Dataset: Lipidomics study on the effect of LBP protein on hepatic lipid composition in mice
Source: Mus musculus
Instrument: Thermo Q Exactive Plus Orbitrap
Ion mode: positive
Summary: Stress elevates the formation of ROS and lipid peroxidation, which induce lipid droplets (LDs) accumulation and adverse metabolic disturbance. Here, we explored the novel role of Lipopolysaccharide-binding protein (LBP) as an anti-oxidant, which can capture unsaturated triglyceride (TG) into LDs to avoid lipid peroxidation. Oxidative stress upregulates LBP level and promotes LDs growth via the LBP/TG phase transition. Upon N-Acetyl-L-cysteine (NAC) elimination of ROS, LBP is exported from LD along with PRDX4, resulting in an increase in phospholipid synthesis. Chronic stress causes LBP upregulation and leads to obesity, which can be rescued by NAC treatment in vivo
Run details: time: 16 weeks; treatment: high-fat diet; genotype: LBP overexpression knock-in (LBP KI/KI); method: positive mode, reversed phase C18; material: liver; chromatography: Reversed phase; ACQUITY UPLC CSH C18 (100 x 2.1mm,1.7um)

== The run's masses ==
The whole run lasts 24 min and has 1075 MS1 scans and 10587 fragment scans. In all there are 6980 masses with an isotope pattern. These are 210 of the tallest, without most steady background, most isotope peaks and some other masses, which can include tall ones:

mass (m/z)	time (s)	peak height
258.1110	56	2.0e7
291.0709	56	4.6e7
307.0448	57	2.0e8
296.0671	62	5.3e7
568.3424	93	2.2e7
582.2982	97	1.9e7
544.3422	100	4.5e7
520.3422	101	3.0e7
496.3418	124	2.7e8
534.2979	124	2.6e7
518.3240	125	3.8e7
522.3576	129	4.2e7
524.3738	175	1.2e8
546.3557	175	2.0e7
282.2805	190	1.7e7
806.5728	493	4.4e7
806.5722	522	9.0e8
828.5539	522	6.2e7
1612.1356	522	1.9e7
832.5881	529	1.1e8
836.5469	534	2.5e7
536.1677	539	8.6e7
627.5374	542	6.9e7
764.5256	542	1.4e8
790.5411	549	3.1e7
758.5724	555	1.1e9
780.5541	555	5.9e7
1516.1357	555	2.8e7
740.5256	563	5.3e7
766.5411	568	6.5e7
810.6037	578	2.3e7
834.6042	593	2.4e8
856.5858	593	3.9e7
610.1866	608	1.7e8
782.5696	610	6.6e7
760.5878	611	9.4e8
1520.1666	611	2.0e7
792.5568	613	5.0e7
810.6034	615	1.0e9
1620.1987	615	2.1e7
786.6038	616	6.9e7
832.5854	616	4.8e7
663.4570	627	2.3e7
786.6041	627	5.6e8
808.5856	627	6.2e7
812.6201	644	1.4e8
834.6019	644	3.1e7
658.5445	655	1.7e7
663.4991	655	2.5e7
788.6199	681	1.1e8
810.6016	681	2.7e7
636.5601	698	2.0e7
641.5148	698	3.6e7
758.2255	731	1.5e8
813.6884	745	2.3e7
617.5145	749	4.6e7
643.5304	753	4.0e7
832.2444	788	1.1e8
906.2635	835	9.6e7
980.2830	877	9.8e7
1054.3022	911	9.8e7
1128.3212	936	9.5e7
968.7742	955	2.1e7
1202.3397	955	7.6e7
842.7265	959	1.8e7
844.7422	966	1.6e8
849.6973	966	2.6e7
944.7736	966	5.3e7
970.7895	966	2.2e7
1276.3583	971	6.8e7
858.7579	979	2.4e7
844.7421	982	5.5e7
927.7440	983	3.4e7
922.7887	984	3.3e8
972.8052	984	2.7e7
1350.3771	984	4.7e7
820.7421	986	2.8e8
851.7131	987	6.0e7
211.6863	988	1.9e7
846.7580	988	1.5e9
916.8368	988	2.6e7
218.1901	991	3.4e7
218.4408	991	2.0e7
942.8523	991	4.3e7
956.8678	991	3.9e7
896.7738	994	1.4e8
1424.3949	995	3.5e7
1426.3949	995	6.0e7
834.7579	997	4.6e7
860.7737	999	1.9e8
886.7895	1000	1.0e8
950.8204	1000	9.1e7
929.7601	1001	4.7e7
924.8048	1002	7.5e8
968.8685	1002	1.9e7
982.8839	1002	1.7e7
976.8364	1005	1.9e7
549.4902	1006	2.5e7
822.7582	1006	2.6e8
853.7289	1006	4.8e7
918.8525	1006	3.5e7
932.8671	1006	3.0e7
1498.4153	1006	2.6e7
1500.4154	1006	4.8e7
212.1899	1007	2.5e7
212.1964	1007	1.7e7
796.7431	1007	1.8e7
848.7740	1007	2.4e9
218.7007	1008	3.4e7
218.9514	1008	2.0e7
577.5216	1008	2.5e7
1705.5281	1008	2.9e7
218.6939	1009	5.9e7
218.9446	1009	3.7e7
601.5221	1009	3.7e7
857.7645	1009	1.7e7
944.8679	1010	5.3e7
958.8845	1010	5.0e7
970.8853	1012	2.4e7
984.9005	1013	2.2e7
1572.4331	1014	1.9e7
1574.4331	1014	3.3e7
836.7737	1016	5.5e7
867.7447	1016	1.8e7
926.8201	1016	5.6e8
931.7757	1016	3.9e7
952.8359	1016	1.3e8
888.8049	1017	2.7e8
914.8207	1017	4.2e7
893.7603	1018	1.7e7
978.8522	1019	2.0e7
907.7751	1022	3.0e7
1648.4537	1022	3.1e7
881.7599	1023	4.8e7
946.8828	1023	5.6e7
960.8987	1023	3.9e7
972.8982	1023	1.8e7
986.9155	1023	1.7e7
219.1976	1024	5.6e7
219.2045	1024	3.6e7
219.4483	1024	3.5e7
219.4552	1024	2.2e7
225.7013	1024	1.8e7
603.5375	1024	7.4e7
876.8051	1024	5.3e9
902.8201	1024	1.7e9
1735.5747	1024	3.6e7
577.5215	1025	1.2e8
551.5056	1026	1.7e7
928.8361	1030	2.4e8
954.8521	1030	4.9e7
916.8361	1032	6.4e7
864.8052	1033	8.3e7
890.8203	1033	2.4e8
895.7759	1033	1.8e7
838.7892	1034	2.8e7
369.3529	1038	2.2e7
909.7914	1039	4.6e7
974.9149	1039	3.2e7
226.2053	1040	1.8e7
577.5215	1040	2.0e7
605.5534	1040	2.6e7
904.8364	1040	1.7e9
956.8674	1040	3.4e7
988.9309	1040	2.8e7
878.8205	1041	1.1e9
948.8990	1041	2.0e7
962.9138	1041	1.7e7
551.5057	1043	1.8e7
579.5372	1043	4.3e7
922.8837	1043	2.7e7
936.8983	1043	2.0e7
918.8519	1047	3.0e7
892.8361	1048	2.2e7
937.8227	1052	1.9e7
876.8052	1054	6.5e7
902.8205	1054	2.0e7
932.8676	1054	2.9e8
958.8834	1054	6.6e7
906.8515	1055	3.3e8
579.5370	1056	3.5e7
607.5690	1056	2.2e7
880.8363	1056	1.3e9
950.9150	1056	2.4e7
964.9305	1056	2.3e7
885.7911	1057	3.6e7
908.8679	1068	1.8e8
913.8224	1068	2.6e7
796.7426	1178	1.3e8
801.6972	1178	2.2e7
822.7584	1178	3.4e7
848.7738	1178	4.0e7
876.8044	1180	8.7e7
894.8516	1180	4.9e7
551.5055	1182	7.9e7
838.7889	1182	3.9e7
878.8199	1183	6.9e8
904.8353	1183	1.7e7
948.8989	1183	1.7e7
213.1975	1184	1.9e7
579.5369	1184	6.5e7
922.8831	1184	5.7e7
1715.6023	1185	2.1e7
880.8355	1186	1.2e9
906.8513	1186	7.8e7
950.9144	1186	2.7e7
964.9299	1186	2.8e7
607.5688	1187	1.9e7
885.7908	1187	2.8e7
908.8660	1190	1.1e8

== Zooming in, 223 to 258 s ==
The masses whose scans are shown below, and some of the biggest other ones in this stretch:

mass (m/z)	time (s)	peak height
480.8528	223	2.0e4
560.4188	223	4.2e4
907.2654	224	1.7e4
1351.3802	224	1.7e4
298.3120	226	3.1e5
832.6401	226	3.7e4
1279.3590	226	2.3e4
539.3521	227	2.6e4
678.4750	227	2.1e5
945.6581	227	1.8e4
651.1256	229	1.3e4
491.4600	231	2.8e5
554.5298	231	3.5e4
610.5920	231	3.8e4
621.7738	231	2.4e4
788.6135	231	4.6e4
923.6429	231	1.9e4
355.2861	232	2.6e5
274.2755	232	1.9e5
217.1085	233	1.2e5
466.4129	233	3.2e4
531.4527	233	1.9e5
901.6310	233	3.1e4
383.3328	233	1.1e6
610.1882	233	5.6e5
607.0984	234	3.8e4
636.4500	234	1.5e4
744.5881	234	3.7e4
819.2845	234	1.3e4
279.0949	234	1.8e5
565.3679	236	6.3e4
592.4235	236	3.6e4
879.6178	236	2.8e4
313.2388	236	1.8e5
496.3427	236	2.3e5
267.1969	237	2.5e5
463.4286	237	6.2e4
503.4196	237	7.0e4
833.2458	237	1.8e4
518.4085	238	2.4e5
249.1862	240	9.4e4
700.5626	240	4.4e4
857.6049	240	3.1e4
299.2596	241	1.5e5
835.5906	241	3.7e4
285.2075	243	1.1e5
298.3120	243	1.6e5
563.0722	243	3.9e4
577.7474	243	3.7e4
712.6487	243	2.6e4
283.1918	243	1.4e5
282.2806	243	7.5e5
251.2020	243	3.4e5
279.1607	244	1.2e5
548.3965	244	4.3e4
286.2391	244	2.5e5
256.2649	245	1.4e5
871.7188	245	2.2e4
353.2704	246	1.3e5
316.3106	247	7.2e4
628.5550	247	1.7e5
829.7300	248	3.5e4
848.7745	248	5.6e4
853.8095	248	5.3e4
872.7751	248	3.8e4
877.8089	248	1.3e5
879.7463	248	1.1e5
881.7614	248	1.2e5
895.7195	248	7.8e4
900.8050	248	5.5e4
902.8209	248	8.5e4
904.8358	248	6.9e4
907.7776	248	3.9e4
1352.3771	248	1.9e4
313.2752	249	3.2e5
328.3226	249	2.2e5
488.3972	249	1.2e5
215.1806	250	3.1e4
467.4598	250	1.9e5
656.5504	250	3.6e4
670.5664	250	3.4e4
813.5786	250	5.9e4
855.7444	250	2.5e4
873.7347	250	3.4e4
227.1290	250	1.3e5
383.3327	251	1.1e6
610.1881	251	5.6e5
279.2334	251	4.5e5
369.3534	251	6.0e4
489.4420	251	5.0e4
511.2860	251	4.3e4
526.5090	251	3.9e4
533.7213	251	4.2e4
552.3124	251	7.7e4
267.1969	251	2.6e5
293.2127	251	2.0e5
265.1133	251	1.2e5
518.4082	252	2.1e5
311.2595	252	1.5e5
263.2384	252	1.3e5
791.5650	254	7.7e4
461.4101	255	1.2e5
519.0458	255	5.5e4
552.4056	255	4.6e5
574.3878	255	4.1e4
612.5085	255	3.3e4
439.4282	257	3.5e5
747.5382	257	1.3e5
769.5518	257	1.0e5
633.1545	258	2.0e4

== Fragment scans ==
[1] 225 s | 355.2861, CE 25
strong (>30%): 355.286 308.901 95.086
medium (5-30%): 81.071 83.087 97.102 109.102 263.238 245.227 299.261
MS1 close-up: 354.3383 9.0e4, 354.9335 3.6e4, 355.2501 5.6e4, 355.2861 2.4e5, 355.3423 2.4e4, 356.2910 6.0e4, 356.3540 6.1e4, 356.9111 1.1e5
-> Ion formula C21H39O4+; adduct and structure open. Possibly formed in the source. Estimated probability 0.99.
Assigned peaks:
- 81.071 = C6H9+
- 83.087 = C6H11+
- 95.086 = C7H11+
- 97.102 = C7H13+
- 109.102 = C8H13+
- 263.238 = C18H31O+ (C3H8O3 lost)
- 299.261 = C18H35O3+ (C3H4O lost)
- 355.286 = C21H39O4+ precursor

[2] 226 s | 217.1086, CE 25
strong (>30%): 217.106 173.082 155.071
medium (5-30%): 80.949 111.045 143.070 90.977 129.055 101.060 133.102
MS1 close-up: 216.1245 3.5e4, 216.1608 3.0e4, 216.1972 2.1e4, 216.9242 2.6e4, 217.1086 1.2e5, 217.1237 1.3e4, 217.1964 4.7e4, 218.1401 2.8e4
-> Fragments with one fitting formula: 111.045 C6H7O2+, 101.060 C5H9O2+. The spectrum may be mixed.

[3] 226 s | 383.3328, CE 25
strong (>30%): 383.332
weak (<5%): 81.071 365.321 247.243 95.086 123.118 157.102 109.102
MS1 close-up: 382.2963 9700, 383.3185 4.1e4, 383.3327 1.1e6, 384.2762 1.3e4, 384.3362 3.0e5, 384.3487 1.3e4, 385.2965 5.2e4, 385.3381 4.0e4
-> Tentatively 3,5-cholestadien-7-one, CC(C)CCCC(C)C1CCC2C3C(=O)C=C4C=CCCC4(C)C3CCC12C (C27H42O, [M+H]+). Estimated probability 0.50. Likely class: Steroids and steroid derivatives.
Structure candidates, most likely first:
- 3,5-cholestadien-7-one, CC(C)CCCC(C)C1CCC2C3C(=O)C=C4C=CCCC4(C)C3CCC12C as [M+H]+: 0.50
- CC(C)CCCC(C)C1CCC2C3=CC=C4CC(=O)CCC4(C)C3CCC21C as [M+H]+: 0.13
- 7-Oxocholesterol, CC(C)CCCC(C)C1CCC2C3C(=O)C=C4CC(O)CCC4(C)C3CCC12C as [M+H-H2O]+: 0.04
- CC(C)CCCC(C)C1CCC2C3C(C=O)=C4C=CCCC4(C)C3CCC12C as [M+H]+: 0.04
- not listed: 0.29
Assigned peaks:
- 81.071 = C6H9+
- 95.086 = C7H11+
- 109.102 = C8H13+
- 123.118 = C9H15+
- 157.102 = C12H13+
- 247.243 = C18H31+
- 383.332 = C27H43O+ precursor

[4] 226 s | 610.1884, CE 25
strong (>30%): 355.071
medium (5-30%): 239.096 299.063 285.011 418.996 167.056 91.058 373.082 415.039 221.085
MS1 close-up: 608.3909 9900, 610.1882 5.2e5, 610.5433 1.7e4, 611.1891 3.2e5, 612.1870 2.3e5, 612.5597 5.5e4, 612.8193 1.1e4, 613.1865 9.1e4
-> Likely siloxane background ion. Estimated probability 0.95.

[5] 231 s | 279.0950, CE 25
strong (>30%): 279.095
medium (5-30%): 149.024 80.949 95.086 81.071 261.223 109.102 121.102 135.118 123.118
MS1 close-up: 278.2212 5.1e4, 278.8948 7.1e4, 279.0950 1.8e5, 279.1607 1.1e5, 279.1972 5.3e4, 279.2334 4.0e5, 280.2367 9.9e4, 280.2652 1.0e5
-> Fragments with one fitting formula: 95.086 C7H11+, 81.071 C6H9+. The spectrum may be mixed.

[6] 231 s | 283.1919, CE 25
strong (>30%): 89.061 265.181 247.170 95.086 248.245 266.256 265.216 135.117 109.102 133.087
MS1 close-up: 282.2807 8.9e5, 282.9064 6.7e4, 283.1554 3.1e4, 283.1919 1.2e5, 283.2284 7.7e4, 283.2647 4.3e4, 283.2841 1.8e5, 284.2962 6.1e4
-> Ion formula C16H27O4+; adduct and structure open. Estimated probability 0.97.
Assigned peaks:
- 95.086 = C7H11+
- 109.102 = C8H13+
- 135.117 = C10H15+
- 265.181 = C16H25O3+ (H2O lost)

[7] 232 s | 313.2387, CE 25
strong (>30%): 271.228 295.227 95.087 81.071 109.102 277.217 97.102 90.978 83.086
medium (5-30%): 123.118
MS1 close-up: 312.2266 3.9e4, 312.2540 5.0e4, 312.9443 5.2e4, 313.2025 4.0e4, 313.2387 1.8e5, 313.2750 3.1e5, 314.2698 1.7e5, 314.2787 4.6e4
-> Ion formula C18H33O4+; adduct and structure open. Estimated probability 0.97.
Assigned peaks:
- 81.071 = C6H9+
- 83.086 = C6H11+
- 95.087 = C7H11+
- 97.102 = C7H13+
- 109.102 = C8H13+
- 123.118 = C9H15+
- 271.228 = C16H31O3+ (C2H2O lost)

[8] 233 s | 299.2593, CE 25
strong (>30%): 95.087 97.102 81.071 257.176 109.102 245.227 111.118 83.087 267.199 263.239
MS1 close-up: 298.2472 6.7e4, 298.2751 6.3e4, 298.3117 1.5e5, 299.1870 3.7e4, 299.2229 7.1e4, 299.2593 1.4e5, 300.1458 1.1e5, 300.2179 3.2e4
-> Ion formula C18H35O3+; adduct and structure open. Estimated probability 1.00.
Structure candidates for C18H34O3 [M+H]+, most likely first:
- FA 18:1+1O, CCCCCCCCC1OC1CCCCCCCC(=O)O: 0.12
- not listed: 0.88
Assigned peaks:
- 81.071 = C6H9+
- 83.087 = C6H11+
- 95.087 = C7H11+
- 97.102 = C7H13+
- 109.102 = C8H13+
- 111.118 = C8H15+
- 245.227 = C18H29+ (3 H2O lost)
- 263.239 = C18H31O+ (2 H2O lost)

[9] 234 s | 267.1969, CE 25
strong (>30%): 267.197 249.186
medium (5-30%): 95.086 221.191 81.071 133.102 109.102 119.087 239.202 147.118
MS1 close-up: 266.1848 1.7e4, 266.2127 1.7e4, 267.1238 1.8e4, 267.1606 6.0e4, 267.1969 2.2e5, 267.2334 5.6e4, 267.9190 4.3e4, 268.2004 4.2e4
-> Level 3: related to FA 18:2;O, with -C2H6 (-30.0470 Da). (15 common, 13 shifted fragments) Likely C16H26O3, observed as [M+H]+. The link is tentative.
Assigned peaks:
- 81.071 = C6H9+
- 95.086 = C7H11+
- 109.102 = C8H13+
- 119.087 = C9H11+
- 133.102 = C10H13+
- 147.118 = C11H15+
- 221.191 = C15H25O+ (CH2O2 lost)
- 249.186 = C16H25O2+ (H2O lost)
- 267.197 = C16H27O3+ precursor

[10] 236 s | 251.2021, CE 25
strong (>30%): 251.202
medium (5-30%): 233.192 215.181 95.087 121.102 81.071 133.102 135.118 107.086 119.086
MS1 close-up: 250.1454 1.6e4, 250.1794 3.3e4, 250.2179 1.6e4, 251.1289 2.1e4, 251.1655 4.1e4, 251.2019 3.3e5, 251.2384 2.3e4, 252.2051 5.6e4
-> Ion formula C16H27O2+; adduct and structure open. Estimated probability 1.00.
Assigned peaks:
- 81.071 = C6H9+
- 95.087 = C7H11+
- 107.086 = C8H11+
- 119.086 = C9H11+
- 121.102 = C9H13+
- 133.102 = C10H13+
- 135.118 = C10H15+
- 215.181 = C16H23+ (2 H2O lost)
- 233.192 = C16H25O+ (H2O lost)
- 251.202 = C16H27O2+ precursor

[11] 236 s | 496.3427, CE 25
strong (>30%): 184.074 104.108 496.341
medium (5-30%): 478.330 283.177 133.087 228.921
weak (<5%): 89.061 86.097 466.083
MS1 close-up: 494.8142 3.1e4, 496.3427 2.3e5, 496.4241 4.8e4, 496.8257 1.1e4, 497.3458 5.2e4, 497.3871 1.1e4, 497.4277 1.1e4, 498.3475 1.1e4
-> Lipid: LPC 16:0 (C24H50NO7P, [M+H]+).
Assigned peaks:
- 104.108 = C5H14NO+
- 184.074 = C5H15NO4P+
- 496.341 = C24H51NO7P+ precursor

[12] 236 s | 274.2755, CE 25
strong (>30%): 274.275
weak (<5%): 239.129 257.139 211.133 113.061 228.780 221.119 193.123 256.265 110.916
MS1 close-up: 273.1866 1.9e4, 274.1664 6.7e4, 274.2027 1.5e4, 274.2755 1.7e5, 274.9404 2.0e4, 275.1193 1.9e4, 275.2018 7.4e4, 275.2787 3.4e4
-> Ion formula probably C16H36NO2+.

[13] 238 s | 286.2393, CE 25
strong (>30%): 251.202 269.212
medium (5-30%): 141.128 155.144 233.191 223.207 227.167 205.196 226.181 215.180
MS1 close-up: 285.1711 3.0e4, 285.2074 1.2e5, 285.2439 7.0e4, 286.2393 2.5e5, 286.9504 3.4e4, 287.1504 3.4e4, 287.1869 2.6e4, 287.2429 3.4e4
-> C16H32NO3+; most likely C16H28O3 as [M+NH4]+. No structure assigned. Estimated probability 0.85.
Assigned peaks:
- 141.128 = C9H17O+
- 155.144 = C10H19O+
- 215.180 = C16H23+
- 223.207 = C15H27O+ (CH5NO2 lost)
- 233.191 = C16H25O+ (2 H2O + NH3 lost)
- 269.212 = C16H29O3+ (NH3 lost)

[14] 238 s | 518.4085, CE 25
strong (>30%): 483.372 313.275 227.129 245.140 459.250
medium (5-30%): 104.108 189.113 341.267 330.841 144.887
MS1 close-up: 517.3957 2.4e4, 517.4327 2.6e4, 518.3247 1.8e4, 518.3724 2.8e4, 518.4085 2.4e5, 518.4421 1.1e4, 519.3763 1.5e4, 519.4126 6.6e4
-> Ion formula C28H56NO7+; adduct and structure open. Estimated probability 0.99. Likely class: Glycerolipids.
Assigned peaks:
- 189.113 = C9H17O4+
- 227.129 = C12H19O4+
- 245.140 = C12H21O5+
- 483.372 = C28H51O6+ (H2O + NH3 lost)

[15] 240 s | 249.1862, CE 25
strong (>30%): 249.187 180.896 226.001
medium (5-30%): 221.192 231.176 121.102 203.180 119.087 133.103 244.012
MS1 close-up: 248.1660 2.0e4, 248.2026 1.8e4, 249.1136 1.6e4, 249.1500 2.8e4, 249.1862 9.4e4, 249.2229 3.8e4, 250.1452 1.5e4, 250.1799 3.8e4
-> Ion formula C16H25O2+; adduct and structure open. Estimated probability 0.99.
Assigned peaks:
- 119.087 = C9H11+
- 121.102 = C9H13+
- 133.103 = C10H13+
- 221.192 = C15H25O+ (CO lost)
- 231.176 = C16H23O+ (H2O lost)
- 249.187 = C16H25O2+ precursor

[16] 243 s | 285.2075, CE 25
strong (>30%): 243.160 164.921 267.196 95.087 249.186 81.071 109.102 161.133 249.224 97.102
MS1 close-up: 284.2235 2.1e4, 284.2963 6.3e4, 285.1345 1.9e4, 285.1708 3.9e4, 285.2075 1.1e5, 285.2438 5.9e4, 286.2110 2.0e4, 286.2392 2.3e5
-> Ion formula C16H29O4+; adduct and structure open. The spectrum may be mixed.

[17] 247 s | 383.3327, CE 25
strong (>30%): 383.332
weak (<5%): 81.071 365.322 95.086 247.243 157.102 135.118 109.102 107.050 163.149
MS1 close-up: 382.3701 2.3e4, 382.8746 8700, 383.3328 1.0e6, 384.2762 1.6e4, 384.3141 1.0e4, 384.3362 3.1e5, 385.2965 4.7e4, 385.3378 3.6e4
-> Tentatively 3,5-cholestadien-7-one, CC(C)CCCC(C)C1CCC2C3C(=O)C=C4C=CCCC4(C)C3CCC12C (C27H42O, [M+H]+). Estimated probability 0.51.
Structure candidates, most likely first:
- 3,5-cholestadien-7-one, CC(C)CCCC(C)C1CCC2C3C(=O)C=C4C=CCCC4(C)C3CCC12C as [M+H]+: 0.51
- CC(C)CCCC(C)C1CCC2C3=CC=C4CC(=O)CCC4(C)C3CCC21C as [M+H]+: 0.13
- 7-Oxocholesterol, CC(C)CCCC(C)C1CCC2C3C(=O)C=C4CC(O)CCC4(C)C3CCC12C as [M+H-H2O]+: 0.04
- CC(C)CCCC(C)C1CCC2C3C(C=O)=C4C=CCCC4(C)C3CCC12C as [M+H]+: 0.04
- not listed: 0.28
Assigned peaks:
- 81.071 = C6H9+
- 95.086 = C7H11+
- 107.050 = C7H7O+
- 109.102 = C8H13+
- 135.118 = C10H15+
- 157.102 = C12H13+
- 163.149 = C12H19+
- 247.243 = C18H31+
- 365.322 = C27H41+ (H2O lost)
- 383.332 = C27H43O+ precursor

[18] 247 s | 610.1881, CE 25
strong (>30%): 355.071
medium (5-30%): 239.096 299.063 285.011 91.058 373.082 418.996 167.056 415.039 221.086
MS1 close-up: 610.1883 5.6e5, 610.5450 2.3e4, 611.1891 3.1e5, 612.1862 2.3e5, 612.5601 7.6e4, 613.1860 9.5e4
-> Likely siloxane background ion. Estimated probability 0.95.

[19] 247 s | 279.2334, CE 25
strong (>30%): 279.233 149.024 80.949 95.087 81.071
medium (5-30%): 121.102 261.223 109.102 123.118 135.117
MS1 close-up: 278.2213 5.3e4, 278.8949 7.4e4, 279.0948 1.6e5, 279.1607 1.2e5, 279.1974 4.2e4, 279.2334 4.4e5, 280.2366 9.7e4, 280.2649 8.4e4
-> Ion formula C18H31O2+; adduct and structure open. Estimated probability 1.00. Likely class: Fatty Acyls. Possibly formed in the source. The spectrum may be mixed.
Assigned peaks:
- 81.071 = C6H9+
- 95.087 = C7H11+
- 109.102 = C8H13+
- 121.102 = C9H13+
- 123.118 = C9H15+
- 135.117 = C10H15+
- 261.223 = C18H29O+ (H2O lost)
- 279.233 = C18H31O2+ precursor

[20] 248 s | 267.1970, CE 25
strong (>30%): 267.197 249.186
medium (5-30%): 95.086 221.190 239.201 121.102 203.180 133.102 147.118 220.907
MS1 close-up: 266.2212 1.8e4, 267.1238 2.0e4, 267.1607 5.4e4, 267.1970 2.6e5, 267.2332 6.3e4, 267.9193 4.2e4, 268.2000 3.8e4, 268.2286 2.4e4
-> Ion formula C16H27O3+; adduct and structure open. Estimated probability 1.00.
Assigned peaks:
- 95.086 = C7H11+
- 121.102 = C9H13+
- 133.102 = C10H13+
- 147.118 = C11H15+
- 203.180 = C15H23+ (CH2O2 + H2O lost)
- 267.197 = C16H27O3+ precursor

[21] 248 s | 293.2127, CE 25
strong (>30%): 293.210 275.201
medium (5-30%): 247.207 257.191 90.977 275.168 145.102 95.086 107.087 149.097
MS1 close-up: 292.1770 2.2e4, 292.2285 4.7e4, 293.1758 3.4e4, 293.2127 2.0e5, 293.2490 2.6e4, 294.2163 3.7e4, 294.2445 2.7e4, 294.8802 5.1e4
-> Neutral losses: CH2O2 to 247.207. Fragments with one fitting formula: 145.102 C11H13+, 107.087 C8H11+, 95.086 C7H11+.

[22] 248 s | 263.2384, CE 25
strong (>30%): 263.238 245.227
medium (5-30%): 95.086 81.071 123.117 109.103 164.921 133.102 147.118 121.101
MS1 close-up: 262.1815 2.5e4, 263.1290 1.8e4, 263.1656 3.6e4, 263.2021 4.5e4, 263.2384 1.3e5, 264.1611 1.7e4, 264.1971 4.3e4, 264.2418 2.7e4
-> Ion formula C18H31O+; adduct and structure open. Estimated probability 1.00. Likely class: Fatty Acyls.
Assigned peaks:
- 81.071 = C6H9+
- 95.086 = C7H11+
- 109.103 = C8H13+
- 121.101 = C9H13+
- 123.117 = C9H15+
- 133.102 = C10H13+
- 147.118 = C11H15+
- 263.238 = C18H31O+ precursor

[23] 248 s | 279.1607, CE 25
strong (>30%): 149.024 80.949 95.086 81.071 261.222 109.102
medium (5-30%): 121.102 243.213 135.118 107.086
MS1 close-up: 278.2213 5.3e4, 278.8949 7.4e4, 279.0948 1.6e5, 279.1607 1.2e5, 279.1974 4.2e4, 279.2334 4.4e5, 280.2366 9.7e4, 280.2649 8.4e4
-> Ion formula probably C16H23O4+. Estimated probability 0.85. The spectrum may be mixed.
Assigned peaks:
- 81.071 = C6H9+
- 95.086 = C7H11+
- 107.086 = C8H11+
- 109.102 = C8H13+
- 121.102 = C9H13+
- 135.118 = C10H15+
- 149.024 = C8H5O3+

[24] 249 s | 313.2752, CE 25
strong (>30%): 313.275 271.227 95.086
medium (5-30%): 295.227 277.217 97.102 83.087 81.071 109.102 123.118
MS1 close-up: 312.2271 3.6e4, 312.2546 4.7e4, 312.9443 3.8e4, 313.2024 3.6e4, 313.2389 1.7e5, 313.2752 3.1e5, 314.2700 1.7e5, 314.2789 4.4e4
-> Ion formula C19H37O3+; adduct and structure open. Estimated probability 0.99. The spectrum may be mixed.
Assigned peaks:
- 81.071 = C6H9+
- 83.087 = C6H11+
- 95.086 = C7H11+
- 97.102 = C7H13+
- 109.102 = C8H13+
- 123.118 = C9H15+
- 313.275 = C19H37O3+ precursor

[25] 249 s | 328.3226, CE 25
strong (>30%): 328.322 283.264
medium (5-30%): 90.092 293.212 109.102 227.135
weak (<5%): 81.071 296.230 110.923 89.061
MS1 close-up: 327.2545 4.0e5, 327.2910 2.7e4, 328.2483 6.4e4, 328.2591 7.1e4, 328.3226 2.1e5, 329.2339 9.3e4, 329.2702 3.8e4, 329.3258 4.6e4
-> Ion formula C20H42NO2+; adduct and structure open. The spectrum may be mixed.

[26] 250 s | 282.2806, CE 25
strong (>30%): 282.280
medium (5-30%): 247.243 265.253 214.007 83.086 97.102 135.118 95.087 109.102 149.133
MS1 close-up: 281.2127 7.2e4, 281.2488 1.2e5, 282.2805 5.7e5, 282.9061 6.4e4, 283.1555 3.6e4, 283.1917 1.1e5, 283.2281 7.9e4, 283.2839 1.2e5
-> Ion formula C18H36NO+; adduct and structure open. Estimated probability 1.00. Likely class: Fatty Acyls.
Assigned peaks:
- 83.086 = C6H11+
- 95.087 = C7H11+
- 97.102 = C7H13+
- 109.102 = C8H13+
- 135.118 = C10H15+
- 149.133 = C11H17+
- 282.280 = C18H36NO+ precursor

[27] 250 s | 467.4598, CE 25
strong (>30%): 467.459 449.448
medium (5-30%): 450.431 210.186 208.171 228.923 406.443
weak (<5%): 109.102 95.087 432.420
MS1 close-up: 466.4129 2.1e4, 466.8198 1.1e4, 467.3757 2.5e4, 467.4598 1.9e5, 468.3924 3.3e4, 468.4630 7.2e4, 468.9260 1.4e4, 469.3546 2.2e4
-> Ion formula C29H59N2O2+; adduct and structure open.

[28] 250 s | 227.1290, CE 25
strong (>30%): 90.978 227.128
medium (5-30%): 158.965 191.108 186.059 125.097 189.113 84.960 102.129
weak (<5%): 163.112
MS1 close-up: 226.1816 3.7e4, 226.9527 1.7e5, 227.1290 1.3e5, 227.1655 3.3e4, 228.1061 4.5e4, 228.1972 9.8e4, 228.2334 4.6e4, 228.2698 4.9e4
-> Ion formula probably C12H19O4+. Much of the strong signal is not assigned to this ion. The spectrum may be mixed.

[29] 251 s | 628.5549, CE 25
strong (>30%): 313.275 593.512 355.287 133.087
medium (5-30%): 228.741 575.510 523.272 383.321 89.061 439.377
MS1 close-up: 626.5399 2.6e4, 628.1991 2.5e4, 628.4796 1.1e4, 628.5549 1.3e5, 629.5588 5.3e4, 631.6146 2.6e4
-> Ion formula C37H74NO6+; adduct and structure open. This scan alone may not settle the call.

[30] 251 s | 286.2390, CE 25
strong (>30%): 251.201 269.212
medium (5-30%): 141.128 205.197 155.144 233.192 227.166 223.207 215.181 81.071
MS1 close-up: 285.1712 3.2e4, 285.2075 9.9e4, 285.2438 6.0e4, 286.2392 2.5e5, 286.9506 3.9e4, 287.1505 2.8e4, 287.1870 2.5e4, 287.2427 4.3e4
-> C16H32NO3+; most likely C16H28O3 as [M+NH4]+. No structure assigned. Estimated probability 0.86.
Assigned peaks:
- 81.071 = C6H9+
- 141.128 = C9H17O+
- 155.144 = C10H19O+
- 205.197 = C15H25+
- 215.181 = C16H23+
- 223.207 = C15H27O+ (CH5NO2 lost)
- 227.166 = C13H23O3+ (C3H9N lost)
- 233.192 = C16H25O+ (2 H2O + NH3 lost)
- 269.212 = C16H29O3+ (NH3 lost)

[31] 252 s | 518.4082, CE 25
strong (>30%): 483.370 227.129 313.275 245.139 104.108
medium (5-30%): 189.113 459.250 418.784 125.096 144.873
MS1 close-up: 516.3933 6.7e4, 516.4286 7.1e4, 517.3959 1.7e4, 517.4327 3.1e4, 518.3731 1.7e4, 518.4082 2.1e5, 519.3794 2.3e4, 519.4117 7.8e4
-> Ion formula probably C28H56NO7+. The call may need more than this one scan.

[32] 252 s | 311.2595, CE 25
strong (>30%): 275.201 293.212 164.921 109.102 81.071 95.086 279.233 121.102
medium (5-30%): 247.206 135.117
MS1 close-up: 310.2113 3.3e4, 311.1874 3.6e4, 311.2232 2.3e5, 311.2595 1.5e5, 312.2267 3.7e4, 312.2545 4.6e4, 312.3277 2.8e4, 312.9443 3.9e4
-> Ion formula probably C19H35O3+. The call may need more than this one scan. Estimated probability 0.79. The spectrum may be mixed.
Assigned peaks:
- 81.071 = C6H9+
- 95.086 = C7H11+
- 109.102 = C8H13+
- 121.102 = C9H13+
- 135.117 = C10H15+

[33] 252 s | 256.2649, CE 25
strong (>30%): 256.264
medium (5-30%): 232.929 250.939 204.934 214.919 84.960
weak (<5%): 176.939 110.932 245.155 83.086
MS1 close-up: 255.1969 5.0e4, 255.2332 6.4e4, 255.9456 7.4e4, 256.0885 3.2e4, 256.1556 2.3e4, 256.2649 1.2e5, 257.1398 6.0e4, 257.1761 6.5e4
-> Likely inorganic or metal-containing ion. Estimated probability 0.80. The spectrum may be mixed.

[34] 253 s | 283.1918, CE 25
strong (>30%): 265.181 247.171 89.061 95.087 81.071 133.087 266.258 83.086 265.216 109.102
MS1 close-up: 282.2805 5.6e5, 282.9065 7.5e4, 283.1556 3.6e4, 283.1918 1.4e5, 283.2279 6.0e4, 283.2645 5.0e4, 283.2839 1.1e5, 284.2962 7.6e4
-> C16H27O4+; most likely C16H26O4 as [M+H]+. No structure assigned. Estimated probability 0.75. The spectrum may be mixed.
Assigned peaks:
- 81.071 = C6H9+
- 83.086 = C6H11+
- 95.087 = C7H11+
- 109.102 = C8H13+
- 247.171 = C16H23O2+ (2 H2O lost)

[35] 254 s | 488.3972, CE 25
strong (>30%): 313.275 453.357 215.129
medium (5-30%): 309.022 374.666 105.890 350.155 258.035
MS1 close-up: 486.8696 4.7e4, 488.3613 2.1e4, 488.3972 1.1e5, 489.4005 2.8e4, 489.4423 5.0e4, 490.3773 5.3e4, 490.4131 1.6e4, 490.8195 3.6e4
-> Ion formula C27H54NO6+; adduct and structure open. This scan alone may not settle the call.

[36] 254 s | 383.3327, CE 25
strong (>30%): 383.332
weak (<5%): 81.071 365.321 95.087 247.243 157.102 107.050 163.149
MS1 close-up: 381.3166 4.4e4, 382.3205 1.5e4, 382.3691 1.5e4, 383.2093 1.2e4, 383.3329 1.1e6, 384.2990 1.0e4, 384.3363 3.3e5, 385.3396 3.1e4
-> Tentatively 3,5-cholestadien-7-one, CC(C)CCCC(C)C1CCC2C3C(=O)C=C4C=CCCC4(C)C3CCC12C (C27H42O, [M+H]+). Estimated probability 0.51. Likely class: Steroids and steroid derivatives.
Structure candidates, most likely first:
- 3,5-cholestadien-7-one, CC(C)CCCC(C)C1CCC2C3C(=O)C=C4C=CCCC4(C)C3CCC12C as [M+H]+: 0.51
- CC(C)CCCC(C)C1CCC2C3=CC=C4CC(=O)CCC4(C)C3CCC21C as [M+H]+: 0.13
- 7-Oxocholesterol, CC(C)CCCC(C)C1CCC2C3C(=O)C=C4CC(O)CCC4(C)C3CCC12C as [M+H-H2O]+: 0.04
- CC(C)CCCC(C)C1CCC2C3C(C=O)=C4C=CCCC4(C)C3CCC12C as [M+H]+: 0.04
- not listed: 0.28
Assigned peaks:
- 81.071 = C6H9+
- 95.087 = C7H11+
- 107.050 = C7H7O+
- 157.102 = C12H13+
- 163.149 = C12H19+
- 383.332 = C27H43O+ precursor

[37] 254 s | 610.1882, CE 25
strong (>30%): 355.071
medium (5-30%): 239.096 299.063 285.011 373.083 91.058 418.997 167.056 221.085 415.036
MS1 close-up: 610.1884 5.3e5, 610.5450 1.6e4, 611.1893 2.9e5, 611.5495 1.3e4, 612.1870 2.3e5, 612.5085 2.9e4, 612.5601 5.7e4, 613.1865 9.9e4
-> Likely siloxane background ion. Estimated probability 0.95.

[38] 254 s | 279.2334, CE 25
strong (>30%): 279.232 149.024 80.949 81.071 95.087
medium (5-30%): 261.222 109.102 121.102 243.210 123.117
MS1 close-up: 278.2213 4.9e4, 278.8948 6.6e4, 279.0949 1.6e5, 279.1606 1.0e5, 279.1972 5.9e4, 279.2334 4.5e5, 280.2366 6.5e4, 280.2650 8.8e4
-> Ion formula C18H31O2+; adduct and structure open. Estimated probability 1.00. Likely class: Fatty Acyls. Possibly formed in the source. The spectrum may be mixed.
Assigned peaks:
- 81.071 = C6H9+
- 95.087 = C7H11+
- 109.102 = C8H13+
- 121.102 = C9H13+
- 123.117 = C9H15+
- 279.232 = C18H31O2+ precursor

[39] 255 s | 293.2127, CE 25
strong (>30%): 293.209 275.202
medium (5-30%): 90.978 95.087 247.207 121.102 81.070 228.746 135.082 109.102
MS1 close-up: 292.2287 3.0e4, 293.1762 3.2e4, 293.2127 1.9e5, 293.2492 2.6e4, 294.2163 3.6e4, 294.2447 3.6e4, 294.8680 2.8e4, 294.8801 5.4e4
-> Neutral losses: CH2O2 to 247.207. Fragments with one fitting formula: 135.082 C9H11O+, 121.102 C9H13+, 109.102 C8H13+, 95.087 C7H11+, 81.070 C6H9+.

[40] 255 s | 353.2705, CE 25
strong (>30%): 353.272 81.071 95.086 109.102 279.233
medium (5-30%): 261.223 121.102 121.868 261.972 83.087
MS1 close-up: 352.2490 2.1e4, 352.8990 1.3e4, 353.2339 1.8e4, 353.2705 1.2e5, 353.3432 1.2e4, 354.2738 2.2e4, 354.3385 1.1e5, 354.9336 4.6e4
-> C21H37O4+; most likely C21H36O4 as [M+H]+. No structure assigned. Estimated probability 0.70.
Assigned peaks:
- 81.071 = C6H9+
- 83.087 = C6H11+
- 95.086 = C7H11+
- 109.102 = C8H13+
- 121.102 = C9H13+
- 261.223 = C18H29O+ (C3H8O3 lost)
- 279.233 = C18H31O2+ (C3H6O2 lost)
- 353.272 = C21H37O4+ precursor

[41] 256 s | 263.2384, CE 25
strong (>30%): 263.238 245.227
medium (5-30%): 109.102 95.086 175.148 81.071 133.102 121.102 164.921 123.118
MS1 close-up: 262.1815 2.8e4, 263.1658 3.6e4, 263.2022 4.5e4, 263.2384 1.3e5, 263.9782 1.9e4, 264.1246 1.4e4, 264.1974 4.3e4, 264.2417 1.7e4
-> Ion formula C18H31O+; adduct and structure open. Estimated probability 1.00. Likely class: Fatty Acyls.
Assigned peaks:
- 81.071 = C6H9+
- 95.086 = C7H11+
- 109.102 = C8H13+
- 121.102 = C9H13+
- 123.118 = C9H15+
- 133.102 = C10H13+
- 263.238 = C18H31O+ precursor

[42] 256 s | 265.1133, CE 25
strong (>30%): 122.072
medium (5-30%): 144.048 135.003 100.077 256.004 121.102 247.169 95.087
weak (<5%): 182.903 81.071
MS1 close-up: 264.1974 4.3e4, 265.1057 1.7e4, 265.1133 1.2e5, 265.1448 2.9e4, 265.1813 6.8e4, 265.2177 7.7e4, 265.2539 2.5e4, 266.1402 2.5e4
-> Ion formula probably C12H17N4OS+. Estimated probability 0.89. The spectrum may be mixed.
Assigned peaks:
- 81.071 = C6H9+
- 95.087 = C7H11+
- 100.077 = C5H10NO+
- 121.102 = C9H13+
- 122.072 = C6H8N3+
- 144.048 = C6H10NOS+

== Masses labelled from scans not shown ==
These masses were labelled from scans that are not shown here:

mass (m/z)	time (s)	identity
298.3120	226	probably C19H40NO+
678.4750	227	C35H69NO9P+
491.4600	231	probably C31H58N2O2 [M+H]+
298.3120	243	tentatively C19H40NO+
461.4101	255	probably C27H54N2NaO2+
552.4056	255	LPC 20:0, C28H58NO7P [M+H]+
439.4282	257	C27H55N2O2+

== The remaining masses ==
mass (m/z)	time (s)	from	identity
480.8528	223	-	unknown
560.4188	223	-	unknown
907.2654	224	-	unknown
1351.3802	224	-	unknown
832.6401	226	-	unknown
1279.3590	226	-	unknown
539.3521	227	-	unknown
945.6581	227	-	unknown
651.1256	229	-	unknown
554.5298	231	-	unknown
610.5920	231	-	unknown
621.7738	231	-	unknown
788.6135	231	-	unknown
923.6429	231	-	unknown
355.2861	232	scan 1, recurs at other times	C21H39O4+ (perhaps background, or a peak's tail)
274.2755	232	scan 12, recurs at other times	tentatively C16H36NO2+ (perhaps background, or a peak's tail)
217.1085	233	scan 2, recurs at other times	unknown (perhaps background, or a peak's tail)
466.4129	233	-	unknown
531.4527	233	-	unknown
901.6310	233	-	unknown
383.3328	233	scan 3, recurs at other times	tentatively 3,5-cholestadien-7-one, C27H42O [M+H]+ (perhaps background, or a peak's tail)
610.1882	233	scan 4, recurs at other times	probably a siloxane background ion (perhaps background, or a peak's tail)
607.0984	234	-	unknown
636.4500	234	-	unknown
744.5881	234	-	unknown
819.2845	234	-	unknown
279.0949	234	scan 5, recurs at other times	unknown (perhaps background, or a peak's tail)
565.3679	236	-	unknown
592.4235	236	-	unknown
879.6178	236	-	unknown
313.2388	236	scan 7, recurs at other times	C18H33O4+ (perhaps background, or a peak's tail)
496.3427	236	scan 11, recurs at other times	LPC 16:0, C24H50NO7P [M+H]+ (perhaps background, or a peak's tail)
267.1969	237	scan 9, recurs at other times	probably C16H26O3 [M+H]+ (perhaps background, or a peak's tail)
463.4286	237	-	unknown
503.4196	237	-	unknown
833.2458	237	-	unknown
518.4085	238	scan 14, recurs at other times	C28H56NO7+ (perhaps background, or a peak's tail)
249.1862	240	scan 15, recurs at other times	C16H25O2+ (perhaps background, or a peak's tail)
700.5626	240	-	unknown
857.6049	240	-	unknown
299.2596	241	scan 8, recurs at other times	C18H35O3+ (perhaps background, or a peak's tail)
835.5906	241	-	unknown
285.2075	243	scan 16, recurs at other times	probably C16H29O4+ (the spectrum may be mixed) (perhaps background, or a peak's tail)
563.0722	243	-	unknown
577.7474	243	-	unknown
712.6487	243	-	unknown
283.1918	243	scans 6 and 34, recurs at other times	probably C16H26O4 [M+H]+ (the spectrum may be mixed) (perhaps background, or a peak's tail)
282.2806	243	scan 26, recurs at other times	C18H36NO+ (perhaps background, or a peak's tail)
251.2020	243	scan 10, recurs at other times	C16H27O2+ (perhaps background, or a peak's tail)
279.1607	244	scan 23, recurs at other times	tentatively C16H23O4+ (the spectrum may be mixed) (perhaps background, or a peak's tail)
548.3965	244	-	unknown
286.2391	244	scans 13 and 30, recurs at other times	probably C16H28O3 [M+NH4]+ (perhaps background, or a peak's tail)
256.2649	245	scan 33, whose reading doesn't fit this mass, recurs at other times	unknown (perhaps background, or a peak's tail)
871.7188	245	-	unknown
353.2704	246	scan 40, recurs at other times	probably C21H36O4 [M+H]+ (perhaps background, or a peak's tail)
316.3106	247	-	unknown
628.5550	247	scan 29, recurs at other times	probably C37H74NO6+ (perhaps background, or a peak's tail)
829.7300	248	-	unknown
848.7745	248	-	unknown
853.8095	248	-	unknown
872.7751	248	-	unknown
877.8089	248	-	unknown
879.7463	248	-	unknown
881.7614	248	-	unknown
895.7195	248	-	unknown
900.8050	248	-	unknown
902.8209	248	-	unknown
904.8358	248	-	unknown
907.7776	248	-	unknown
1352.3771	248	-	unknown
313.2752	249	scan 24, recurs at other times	C19H37O3+ (the spectrum may be mixed) (perhaps background, or a peak's tail)
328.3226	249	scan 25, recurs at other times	probably C20H42NO2+ (the spectrum may be mixed) (perhaps background, or a peak's tail)
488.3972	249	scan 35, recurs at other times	probably C27H54NO6+ (perhaps background, or a peak's tail)
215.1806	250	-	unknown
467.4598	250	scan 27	probably C29H59N2O2+
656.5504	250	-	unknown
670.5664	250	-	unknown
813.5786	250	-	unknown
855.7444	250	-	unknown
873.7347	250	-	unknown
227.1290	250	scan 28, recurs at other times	tentatively C12H19O4+ (the spectrum may be mixed) (perhaps background, or a peak's tail)
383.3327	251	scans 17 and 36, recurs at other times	tentatively 3,5-cholestadien-7-one, C27H42O [M+H]+ (perhaps background, or a peak's tail)
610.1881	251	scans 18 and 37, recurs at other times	probably a siloxane background ion (perhaps background, or a peak's tail)
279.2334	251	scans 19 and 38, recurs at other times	C18H31O2+ (the spectrum may be mixed) (perhaps background, or a peak's tail)
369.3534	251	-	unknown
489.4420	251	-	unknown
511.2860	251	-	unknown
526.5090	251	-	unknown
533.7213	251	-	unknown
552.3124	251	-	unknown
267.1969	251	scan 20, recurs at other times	C16H27O3+ (perhaps background, or a peak's tail)
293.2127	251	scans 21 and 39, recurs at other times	unknown (perhaps background, or a peak's tail)
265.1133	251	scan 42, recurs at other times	tentatively C12H17N4OS+ (the spectrum may be mixed) (perhaps background, or a peak's tail)
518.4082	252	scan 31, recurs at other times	tentatively C28H56NO7+ (perhaps background, or a peak's tail)
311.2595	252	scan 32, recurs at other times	tentatively C19H35O3+ (the spectrum may be mixed) (perhaps background, or a peak's tail)
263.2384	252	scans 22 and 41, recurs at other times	C18H31O+ (perhaps background, or a peak's tail)
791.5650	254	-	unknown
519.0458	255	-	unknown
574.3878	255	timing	probably [M+Na]+ of the molecule that gives 552.4056 (LPC 20:0)
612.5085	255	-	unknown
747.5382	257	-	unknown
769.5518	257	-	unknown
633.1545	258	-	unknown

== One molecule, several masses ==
- At 255 s, 2 masses probably come from one molecule, LPC 20:0 (C28H58NO7P): 552.4056 [M+H]+ and 574.3878 [M+Na]+.